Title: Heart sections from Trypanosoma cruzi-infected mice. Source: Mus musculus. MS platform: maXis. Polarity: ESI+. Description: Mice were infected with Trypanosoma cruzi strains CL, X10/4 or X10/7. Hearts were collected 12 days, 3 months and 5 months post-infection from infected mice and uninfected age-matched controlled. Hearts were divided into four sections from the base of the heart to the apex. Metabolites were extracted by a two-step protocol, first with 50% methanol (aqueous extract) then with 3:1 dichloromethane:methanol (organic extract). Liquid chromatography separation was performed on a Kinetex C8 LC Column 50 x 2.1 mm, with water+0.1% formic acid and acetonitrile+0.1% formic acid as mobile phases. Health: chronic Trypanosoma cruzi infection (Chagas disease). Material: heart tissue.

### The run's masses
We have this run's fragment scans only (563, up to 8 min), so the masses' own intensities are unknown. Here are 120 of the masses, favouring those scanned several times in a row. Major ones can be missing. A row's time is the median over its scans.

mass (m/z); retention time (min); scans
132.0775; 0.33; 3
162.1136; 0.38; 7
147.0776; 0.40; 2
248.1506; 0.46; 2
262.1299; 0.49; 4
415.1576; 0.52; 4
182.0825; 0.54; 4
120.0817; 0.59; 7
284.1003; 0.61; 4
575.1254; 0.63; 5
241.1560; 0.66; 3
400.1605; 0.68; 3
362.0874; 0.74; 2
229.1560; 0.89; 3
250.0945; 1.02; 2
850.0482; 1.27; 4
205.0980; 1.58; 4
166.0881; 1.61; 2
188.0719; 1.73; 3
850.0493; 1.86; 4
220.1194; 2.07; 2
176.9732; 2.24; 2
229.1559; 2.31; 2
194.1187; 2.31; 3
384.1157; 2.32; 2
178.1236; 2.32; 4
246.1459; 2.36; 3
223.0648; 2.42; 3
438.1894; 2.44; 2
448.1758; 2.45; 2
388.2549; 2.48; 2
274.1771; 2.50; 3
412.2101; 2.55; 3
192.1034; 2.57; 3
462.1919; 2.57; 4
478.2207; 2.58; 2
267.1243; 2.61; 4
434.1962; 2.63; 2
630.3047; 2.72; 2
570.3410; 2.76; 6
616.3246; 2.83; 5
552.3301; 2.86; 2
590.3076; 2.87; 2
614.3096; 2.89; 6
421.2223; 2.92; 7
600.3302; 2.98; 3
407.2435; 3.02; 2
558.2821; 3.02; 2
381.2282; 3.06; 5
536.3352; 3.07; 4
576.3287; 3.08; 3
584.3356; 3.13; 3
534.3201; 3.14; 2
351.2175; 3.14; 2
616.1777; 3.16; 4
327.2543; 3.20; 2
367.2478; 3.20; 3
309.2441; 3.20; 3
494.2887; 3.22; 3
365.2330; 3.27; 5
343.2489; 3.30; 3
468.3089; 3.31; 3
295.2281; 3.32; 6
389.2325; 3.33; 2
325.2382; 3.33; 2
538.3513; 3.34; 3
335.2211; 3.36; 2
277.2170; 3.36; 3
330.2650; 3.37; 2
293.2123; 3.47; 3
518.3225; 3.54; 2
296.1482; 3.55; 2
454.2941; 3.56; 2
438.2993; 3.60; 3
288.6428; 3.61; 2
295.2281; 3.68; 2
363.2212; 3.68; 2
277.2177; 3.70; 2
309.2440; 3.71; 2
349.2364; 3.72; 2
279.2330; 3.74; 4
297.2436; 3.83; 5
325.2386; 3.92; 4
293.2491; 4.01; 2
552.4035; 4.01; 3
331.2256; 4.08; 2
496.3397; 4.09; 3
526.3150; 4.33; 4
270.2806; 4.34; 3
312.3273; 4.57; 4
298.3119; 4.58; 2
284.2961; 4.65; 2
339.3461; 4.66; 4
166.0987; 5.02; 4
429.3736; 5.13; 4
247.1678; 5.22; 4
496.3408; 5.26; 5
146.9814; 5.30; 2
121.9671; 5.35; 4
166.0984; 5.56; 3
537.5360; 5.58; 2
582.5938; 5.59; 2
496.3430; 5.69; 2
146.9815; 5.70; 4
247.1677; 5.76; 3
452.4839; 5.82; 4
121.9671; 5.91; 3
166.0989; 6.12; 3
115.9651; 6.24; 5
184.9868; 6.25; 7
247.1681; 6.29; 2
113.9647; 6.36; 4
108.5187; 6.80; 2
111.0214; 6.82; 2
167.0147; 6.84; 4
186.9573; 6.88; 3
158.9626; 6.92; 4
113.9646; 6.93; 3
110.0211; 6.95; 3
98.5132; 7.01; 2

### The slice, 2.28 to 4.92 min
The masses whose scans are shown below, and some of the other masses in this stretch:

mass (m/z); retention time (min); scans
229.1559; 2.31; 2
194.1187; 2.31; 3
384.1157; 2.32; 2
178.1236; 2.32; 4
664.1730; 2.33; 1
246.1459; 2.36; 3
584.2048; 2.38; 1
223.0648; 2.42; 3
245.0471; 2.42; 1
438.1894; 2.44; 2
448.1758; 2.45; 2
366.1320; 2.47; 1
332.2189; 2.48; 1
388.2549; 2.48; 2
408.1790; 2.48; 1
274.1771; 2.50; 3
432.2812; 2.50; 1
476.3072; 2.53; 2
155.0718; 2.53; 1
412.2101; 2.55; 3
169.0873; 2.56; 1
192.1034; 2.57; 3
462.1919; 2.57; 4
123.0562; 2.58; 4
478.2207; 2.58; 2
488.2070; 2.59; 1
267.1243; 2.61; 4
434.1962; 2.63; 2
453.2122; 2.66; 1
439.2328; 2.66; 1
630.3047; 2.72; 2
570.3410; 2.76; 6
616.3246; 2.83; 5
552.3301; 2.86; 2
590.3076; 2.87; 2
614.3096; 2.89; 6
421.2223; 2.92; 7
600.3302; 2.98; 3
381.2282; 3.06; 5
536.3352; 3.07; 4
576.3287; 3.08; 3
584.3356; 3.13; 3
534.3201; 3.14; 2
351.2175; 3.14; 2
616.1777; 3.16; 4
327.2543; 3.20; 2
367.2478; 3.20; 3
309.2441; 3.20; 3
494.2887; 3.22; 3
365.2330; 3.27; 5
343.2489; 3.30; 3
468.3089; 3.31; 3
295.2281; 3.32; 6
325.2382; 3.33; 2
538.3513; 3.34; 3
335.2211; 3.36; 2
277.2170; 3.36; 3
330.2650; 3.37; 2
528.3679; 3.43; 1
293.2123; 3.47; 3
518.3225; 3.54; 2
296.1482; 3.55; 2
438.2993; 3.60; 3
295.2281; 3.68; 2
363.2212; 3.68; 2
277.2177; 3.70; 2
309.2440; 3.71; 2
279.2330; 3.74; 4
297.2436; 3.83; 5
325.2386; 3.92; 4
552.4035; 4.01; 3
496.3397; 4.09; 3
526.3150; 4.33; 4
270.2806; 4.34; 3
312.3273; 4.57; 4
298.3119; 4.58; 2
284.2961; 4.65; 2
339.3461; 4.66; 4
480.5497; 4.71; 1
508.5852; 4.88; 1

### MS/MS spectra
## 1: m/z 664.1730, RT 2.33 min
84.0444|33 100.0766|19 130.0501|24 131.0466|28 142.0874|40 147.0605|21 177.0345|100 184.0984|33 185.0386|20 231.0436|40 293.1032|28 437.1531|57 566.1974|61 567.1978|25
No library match. No confident formula. Precursor loses H3PO4 to 566.1974.

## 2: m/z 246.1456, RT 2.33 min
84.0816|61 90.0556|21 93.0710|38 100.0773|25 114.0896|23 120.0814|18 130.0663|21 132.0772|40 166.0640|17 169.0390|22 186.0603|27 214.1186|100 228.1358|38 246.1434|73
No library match. No confident formula. Precursor loses H2O to 228.1358. Low-mass fragments fit 120.0814 C8H10N+, 100.0773 C5H10NO+, 93.0710 C7H9+, 90.0556 C3H8NO2+, 84.0816 C5H10N+.

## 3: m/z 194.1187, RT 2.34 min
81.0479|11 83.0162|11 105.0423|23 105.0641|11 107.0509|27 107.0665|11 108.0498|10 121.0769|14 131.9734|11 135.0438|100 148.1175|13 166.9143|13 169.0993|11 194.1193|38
The ion is C11H16NO2+.

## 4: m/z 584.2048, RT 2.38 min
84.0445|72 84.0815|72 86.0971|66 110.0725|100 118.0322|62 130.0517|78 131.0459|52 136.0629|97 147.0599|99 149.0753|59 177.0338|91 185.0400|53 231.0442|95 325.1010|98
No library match. Ranked ion formulas (unconfirmed): C27H35N3NaO8S+ 0.09. Low-mass fragments fit 130.0517 C5H8NO3+, 86.0971 C5H12N+, 84.0815 C5H10N+.

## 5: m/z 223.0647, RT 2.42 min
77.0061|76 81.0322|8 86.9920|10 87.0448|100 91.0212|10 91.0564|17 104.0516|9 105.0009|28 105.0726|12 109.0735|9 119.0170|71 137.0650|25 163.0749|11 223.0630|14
Best ion formula, uncertain: C8H15O5S+. This spectrum alone may not be enough to confirm it. (p = 0.53).
Candidates for C8H14O5S [M+H]+, with the chance of each: 0.24 methyl 3-(3-methoxy-3-oxopropyl)sulfinylpropanoate, COC(=O)CCS(=O)CCC(=O)OC | 0.76 something else
Assigned peaks: 77.0061 C2H5OS+ | 87.0448 C4H7O2+ | 91.0212 C3H7OS+ | 105.0009 C3H5O2S+ | 119.0170 C4H7O2S+ | 137.0650 C5H13O2S+ loss of C3H2O3 | 223.0630 precursor

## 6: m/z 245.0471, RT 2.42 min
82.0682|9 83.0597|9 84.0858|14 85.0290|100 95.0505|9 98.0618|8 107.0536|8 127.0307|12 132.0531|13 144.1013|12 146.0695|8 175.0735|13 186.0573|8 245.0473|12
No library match. No confident formula. Low-mass fragments fit 98.0618 C5H8NO+, 85.0290 C4H5O2+.

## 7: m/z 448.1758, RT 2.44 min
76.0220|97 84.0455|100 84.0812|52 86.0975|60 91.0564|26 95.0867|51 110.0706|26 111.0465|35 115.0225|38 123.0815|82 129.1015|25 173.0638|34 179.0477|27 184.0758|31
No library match. No confident formula. Low-mass fragments fit 95.0867 C7H11+, 86.0975 C5H12N+, 84.0812 C5H10N+, 84.0455 C4H6NO+.

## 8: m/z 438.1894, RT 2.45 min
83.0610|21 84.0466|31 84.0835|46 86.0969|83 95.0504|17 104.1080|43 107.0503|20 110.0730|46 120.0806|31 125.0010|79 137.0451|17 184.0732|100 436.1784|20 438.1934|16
Best ion formula, uncertain: C18H33NO9P+. (p = 0.76).
Assigned peaks: 86.0969 C5H12N+ | 95.0504 C6H7O+ | 104.1080 C5H14NO+ | 107.0503 C7H7O+ | 125.0010 C2H6O4P+ | 137.0451 C4H9O5+ | 438.1934 precursor

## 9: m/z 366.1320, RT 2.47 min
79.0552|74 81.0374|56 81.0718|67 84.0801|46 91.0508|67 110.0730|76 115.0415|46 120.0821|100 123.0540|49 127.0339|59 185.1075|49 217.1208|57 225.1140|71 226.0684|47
Best ion formula, uncertain: C19H21NNaO5+. (p = 0.56).
Candidates for C19H21NO5 [M+Na]+, with the chance of each: 0.40 CCCOC(=O)C1C2C=CC3(CN(c4ccc(OC)cc4)C(=O)C13)O2 | 0.60 something else
Assigned peaks: 79.0552 C6H7+ | 81.0718 C6H9+ | 115.0415 C6H6NNa+• | 120.0821 C8H10N+ | 225.1140 C12H17O4+

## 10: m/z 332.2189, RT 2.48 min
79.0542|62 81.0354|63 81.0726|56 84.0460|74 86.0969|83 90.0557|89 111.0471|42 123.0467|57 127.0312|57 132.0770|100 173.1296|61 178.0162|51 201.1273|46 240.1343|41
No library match. Ranked ion formulas (unconfirmed): C15H30N3O5+ 0.20. Low-mass fragments fit 90.0557 C3H8NO2+, 86.0969 C5H12N+, 84.0460 C4H6NO+, 81.0354 C5H5O+.

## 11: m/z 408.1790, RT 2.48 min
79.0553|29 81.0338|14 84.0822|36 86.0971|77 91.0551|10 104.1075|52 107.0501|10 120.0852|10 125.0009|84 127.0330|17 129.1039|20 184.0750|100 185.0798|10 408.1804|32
Best ion formula, uncertain: C17H31NO8P+. (p = 0.70).
Assigned peaks: 79.0553 C6H7+ | 81.0338 C5H5O+ | 84.0822 C5H10N+ | 86.0971 C5H12N+ | 91.0551 C7H7+ | 104.1075 C5H14NO+ | 107.0501 C7H7O+ | 125.0009 C2H6O4P+ | 184.0750 C5H15NO4P+ | 408.1804 precursor

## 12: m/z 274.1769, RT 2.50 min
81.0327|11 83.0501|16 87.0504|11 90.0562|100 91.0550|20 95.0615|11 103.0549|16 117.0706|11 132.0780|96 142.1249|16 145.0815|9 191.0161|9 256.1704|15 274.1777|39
Best ion formula, uncertain: C12H24N3O4+. (p = 0.80). Class: Carboxylic acids and derivatives. This scan alone may not settle the call.
Assigned peaks: 81.0327 C3H3N3+• | 83.0501 C5H7O+ | 90.0562 C3H8NO2+ | 91.0550 C7H7+ | 95.0615 C5H7N2+ | 103.0549 C8H7+ | 117.0706 C9H9+ | 132.0780 C4H10N3O2+ | 142.1249 C8H16NO+ | 274.1777 precursor

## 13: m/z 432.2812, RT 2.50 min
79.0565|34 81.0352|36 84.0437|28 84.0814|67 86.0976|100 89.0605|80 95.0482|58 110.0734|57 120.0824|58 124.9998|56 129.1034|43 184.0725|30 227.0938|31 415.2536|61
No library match. No confident formula. Low-mass fragments fit 120.0824 C8H10N+, 89.0605 C4H9O2+, 86.0976 C5H12N+, 84.0814 C5H10N+, 81.0352 C5H5O+.

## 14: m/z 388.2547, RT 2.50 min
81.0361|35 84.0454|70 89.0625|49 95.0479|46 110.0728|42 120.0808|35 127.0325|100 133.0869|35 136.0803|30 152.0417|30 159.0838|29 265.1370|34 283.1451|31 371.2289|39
Best ion formula, uncertain: C16H38NO9+. This scan alone may not settle the call.

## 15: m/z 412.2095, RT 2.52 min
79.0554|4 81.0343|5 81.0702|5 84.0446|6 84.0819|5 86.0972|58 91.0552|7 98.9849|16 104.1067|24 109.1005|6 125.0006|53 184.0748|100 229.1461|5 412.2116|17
Tentatively the lipid LPC 9:1;O (C17H34NO8P, [M+H]+). (p = 0.50).
Assigned peaks: 81.0343 C5H5O+ | 81.0702 C6H9+ | 84.0446 C4H6NO+ | 84.0819 C5H10N+ | 86.0972 C5H12N+ | 91.0552 C7H7+ | 98.9849 H4O4P+ | 125.0006 C2H6O4P+ | 184.0748 C5H15NO4P+ | 229.1461 C12H21O4+ | 412.2116 precursor

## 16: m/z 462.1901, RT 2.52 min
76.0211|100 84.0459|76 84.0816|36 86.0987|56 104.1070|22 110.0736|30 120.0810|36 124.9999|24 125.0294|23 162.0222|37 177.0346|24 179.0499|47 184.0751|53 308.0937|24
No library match. No confident formula. Low-mass fragments fit 104.1070 C5H14NO+, 84.0816 C5H10N+, 84.0459 C4H6NO+.

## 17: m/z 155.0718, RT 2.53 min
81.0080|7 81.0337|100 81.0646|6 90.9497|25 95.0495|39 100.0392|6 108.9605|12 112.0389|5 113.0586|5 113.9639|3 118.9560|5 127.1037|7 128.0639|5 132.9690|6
Best ion formula, uncertain: C8H11O3+. This scan alone may not settle the call. (p = 0.84).
Candidates for C8H10O3 [M+H]+, with the chance of each: 0.12 methyl 3-(furan-2-yl)propanoate, COC(=O)CCc1ccco1 | 0.88 something else
Assigned peaks: 81.0337 C5H5O+ loss of C3H6O2 | 95.0495 C6H7O+ loss of C2H4O2

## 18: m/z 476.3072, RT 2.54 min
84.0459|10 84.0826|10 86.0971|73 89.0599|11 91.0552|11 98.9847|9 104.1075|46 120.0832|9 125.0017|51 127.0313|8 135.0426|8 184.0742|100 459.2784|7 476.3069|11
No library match. No confident formula. Low-mass fragments fit 104.1075 C5H14NO+, 91.0552 C7H7+, 89.0599 C4H9O2+, 86.0971 C5H12N+, 84.0826 C5H10N+, 84.0459 C4H6NO+.

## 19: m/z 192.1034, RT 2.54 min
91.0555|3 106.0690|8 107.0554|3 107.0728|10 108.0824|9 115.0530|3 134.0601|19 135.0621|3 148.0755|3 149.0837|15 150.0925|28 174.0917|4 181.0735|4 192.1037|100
The ion is C11H14NO2+. (p = 0.98). Class: Pyridines and derivatives. This scan alone may not settle the call.
Assigned peaks: 91.0555 C7H7+ | 107.0728 C7H9N+• | 108.0824 C7H10N+ loss of C4H4O2 | 134.0601 C8H8NO+ loss of C3H6O | 149.0837 C9H11NO+• | 150.0925 C9H12NO+ loss of C2H2O | 174.0917 C11H12NO+ loss of H2O | 192.1037 precursor

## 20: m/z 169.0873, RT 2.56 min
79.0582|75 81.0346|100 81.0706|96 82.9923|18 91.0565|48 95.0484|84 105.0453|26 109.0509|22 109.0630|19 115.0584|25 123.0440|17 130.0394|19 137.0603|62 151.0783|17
The ion is C9H13O3+. This scan alone may not settle the call.

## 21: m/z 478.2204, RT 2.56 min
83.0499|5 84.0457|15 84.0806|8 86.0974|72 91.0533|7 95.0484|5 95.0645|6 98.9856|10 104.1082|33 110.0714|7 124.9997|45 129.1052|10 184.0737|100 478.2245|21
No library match. No confident formula. Low-mass fragments fit 104.1082 C5H14NO+, 86.0974 C5H12N+, 84.0806 C5H10N+, 84.0457 C4H6NO+.

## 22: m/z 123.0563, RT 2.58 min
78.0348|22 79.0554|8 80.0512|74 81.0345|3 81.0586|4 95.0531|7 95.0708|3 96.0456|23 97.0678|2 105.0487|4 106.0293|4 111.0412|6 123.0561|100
[M+H]+ of C6H6N2O, probably Nicotinamide, NC(=O)c1cccnc1. (p = 0.89). Class: Pyridines and derivatives.
Candidates for C6H6N2O [M+H]+, with the chance of each: 0.89 Nicotinamide, NC(=O)c1cccnc1 | 0.11 something else
Assigned peaks: 78.0348 C5H4N+ loss of CH3NO | 80.0512 C5H6N+ loss of HNCO | 96.0456 C5H6NO+ loss of HCN | 106.0293 C6H4NO+ loss of NH3 | 123.0561 precursor

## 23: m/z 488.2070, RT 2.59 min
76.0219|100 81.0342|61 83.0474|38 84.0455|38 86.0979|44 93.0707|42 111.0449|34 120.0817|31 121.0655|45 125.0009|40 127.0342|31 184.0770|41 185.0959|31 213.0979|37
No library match. No confident formula. Low-mass fragments fit 120.0817 C8H10N+, 93.0707 C7H9+, 86.0979 C5H12N+, 84.0455 C4H6NO+.

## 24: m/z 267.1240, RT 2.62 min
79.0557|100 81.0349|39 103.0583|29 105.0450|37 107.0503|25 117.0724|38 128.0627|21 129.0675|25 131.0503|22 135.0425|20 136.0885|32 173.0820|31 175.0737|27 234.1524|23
Best ion formula, uncertain: C14H19O5+.

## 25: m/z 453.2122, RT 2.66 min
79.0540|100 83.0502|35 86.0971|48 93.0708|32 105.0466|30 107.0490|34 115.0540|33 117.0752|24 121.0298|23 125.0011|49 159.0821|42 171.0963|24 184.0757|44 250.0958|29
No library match. No confident formula. Low-mass fragments fit 93.0708 C7H9+, 86.0971 C5H12N+.

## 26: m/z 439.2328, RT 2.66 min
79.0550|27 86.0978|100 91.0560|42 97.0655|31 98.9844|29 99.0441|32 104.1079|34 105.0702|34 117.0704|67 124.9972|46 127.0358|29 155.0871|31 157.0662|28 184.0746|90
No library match. No confident formula. Low-mass fragments fit 155.0871 C12H11+, 117.0704 C9H9+, 104.1079 C5H14NO+, 91.0560 C7H7+, 86.0978 C5H12N+, 79.0550 C6H7+.

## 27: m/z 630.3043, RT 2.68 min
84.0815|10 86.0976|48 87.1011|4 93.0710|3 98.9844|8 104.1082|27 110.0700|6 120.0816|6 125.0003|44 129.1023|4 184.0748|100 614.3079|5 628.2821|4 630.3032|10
Best ion formula, uncertain: C28H50NNaO11P+. Another ion of the same compound would help confirm this. (p = 0.61).
Assigned peaks: 84.0815 C5H10N+ | 86.0976 C5H12N+ | 104.1082 C5H14NO+ | 120.0816 C8H10N+ | 630.3032 precursor

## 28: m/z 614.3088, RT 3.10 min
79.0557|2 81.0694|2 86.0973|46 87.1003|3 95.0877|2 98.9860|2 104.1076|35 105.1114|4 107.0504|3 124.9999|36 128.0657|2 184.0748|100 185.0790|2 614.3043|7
Best ion formula, uncertain: C30H49NO10P+. (p = 0.90). Class: Glycerophospholipids.
Assigned peaks: 86.0973 C5H12N+ | 104.1076 C5H14NO+ | 124.9999 C2H6O4P+ | 184.0748 C5H15NO4P+

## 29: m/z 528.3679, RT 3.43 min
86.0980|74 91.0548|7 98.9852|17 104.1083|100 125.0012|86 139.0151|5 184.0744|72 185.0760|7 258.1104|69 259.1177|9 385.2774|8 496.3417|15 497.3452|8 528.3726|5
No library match. No confident formula. Low-mass fragments fit 104.1083 C5H14NO+, 91.0548 C7H7+, 86.0980 C5H12N+.

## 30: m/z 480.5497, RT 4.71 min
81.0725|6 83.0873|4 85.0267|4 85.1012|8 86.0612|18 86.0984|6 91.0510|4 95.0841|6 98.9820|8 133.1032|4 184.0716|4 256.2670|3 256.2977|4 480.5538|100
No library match. No confident formula. Low-mass fragments fit 133.1032 C10H13+, 86.0612 C4H8NO+, 85.1012 C6H13+, 83.0873 C6H11+.

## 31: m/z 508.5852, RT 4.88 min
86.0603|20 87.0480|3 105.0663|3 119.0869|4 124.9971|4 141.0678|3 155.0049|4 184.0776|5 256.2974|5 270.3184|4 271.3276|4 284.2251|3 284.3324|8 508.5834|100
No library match. No confident formula. Low-mass fragments fit 119.0869 C9H11+, 105.0663 C3H9N2O2+, 86.0603 C4H8NO+.

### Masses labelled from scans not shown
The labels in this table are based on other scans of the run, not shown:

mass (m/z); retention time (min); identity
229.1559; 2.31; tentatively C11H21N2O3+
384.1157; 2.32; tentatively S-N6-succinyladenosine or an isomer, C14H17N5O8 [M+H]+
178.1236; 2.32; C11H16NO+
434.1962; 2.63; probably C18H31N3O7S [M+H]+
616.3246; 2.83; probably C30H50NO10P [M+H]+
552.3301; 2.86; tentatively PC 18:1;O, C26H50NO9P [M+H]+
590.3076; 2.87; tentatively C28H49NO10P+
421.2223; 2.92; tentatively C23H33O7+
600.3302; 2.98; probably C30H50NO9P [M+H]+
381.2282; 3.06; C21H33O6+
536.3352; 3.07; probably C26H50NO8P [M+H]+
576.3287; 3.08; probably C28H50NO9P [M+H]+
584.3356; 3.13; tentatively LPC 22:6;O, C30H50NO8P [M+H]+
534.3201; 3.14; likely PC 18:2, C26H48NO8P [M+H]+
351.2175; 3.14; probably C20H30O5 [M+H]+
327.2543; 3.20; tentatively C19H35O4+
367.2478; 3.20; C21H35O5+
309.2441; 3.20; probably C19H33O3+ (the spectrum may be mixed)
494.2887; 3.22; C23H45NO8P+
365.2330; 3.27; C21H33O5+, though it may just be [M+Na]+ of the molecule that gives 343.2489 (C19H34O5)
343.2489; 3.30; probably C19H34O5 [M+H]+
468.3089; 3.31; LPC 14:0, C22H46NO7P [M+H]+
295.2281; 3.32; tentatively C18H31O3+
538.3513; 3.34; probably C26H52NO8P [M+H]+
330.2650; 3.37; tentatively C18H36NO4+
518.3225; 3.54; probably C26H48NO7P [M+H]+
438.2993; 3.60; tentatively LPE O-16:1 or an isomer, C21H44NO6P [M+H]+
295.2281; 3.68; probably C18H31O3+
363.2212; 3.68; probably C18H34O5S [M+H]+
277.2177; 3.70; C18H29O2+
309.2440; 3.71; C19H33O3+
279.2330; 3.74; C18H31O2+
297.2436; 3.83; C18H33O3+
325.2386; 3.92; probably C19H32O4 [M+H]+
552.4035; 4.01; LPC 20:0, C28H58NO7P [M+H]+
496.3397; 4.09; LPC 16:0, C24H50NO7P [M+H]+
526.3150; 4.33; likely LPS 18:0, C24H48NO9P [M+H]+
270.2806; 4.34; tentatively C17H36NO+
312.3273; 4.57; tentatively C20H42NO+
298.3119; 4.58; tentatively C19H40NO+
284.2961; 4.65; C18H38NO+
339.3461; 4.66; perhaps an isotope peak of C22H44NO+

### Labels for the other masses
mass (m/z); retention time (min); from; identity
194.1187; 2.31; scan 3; probably C11H16NO2+
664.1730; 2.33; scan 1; unassigned
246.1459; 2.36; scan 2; unassigned
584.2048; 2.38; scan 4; unassigned
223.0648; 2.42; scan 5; tentatively C8H15O5S+
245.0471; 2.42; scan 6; unassigned
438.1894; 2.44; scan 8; tentatively C18H33NO9P+
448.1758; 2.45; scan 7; unassigned
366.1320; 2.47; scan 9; tentatively C19H21NNaO5+
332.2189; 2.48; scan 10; unassigned
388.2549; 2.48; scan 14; tentatively C16H38NO9+
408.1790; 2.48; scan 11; tentatively C17H31NO8P+
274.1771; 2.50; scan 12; tentatively C12H24N3O4+
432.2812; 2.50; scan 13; unassigned
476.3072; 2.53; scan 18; unassigned
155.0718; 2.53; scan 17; tentatively C8H11O3+
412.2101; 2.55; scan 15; tentatively LPC 9:1;O, C17H34NO8P [M+H]+
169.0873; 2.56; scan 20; probably C9H13O3+
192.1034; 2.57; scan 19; probably C11H14NO2+
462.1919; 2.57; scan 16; unassigned
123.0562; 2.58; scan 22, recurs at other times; likely Nicotinamide, C6H6N2O [M+H]+ (perhaps background, or a peak's tail)
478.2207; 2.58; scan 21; unassigned
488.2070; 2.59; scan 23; unassigned
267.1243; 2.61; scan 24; tentatively C14H19O5+
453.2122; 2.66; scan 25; unassigned
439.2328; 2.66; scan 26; unassigned
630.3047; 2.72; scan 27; tentatively C28H50NNaO11P+
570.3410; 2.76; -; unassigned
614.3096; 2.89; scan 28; tentatively C30H49NO10P+
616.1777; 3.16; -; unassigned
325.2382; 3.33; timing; probably [M+H-H2O]+ of the molecule that gives 343.2489 (C19H34O5)
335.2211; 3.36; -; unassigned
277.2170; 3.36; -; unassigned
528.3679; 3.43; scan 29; unassigned
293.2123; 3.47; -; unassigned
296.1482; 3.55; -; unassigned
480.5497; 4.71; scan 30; unassigned
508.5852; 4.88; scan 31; unassigned

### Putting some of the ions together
- At 3.30 min, 2 masses probably come from one molecule, C19H34O5: 343.2489 [M+H]+ and 325.2382 [M+H-H2O]+.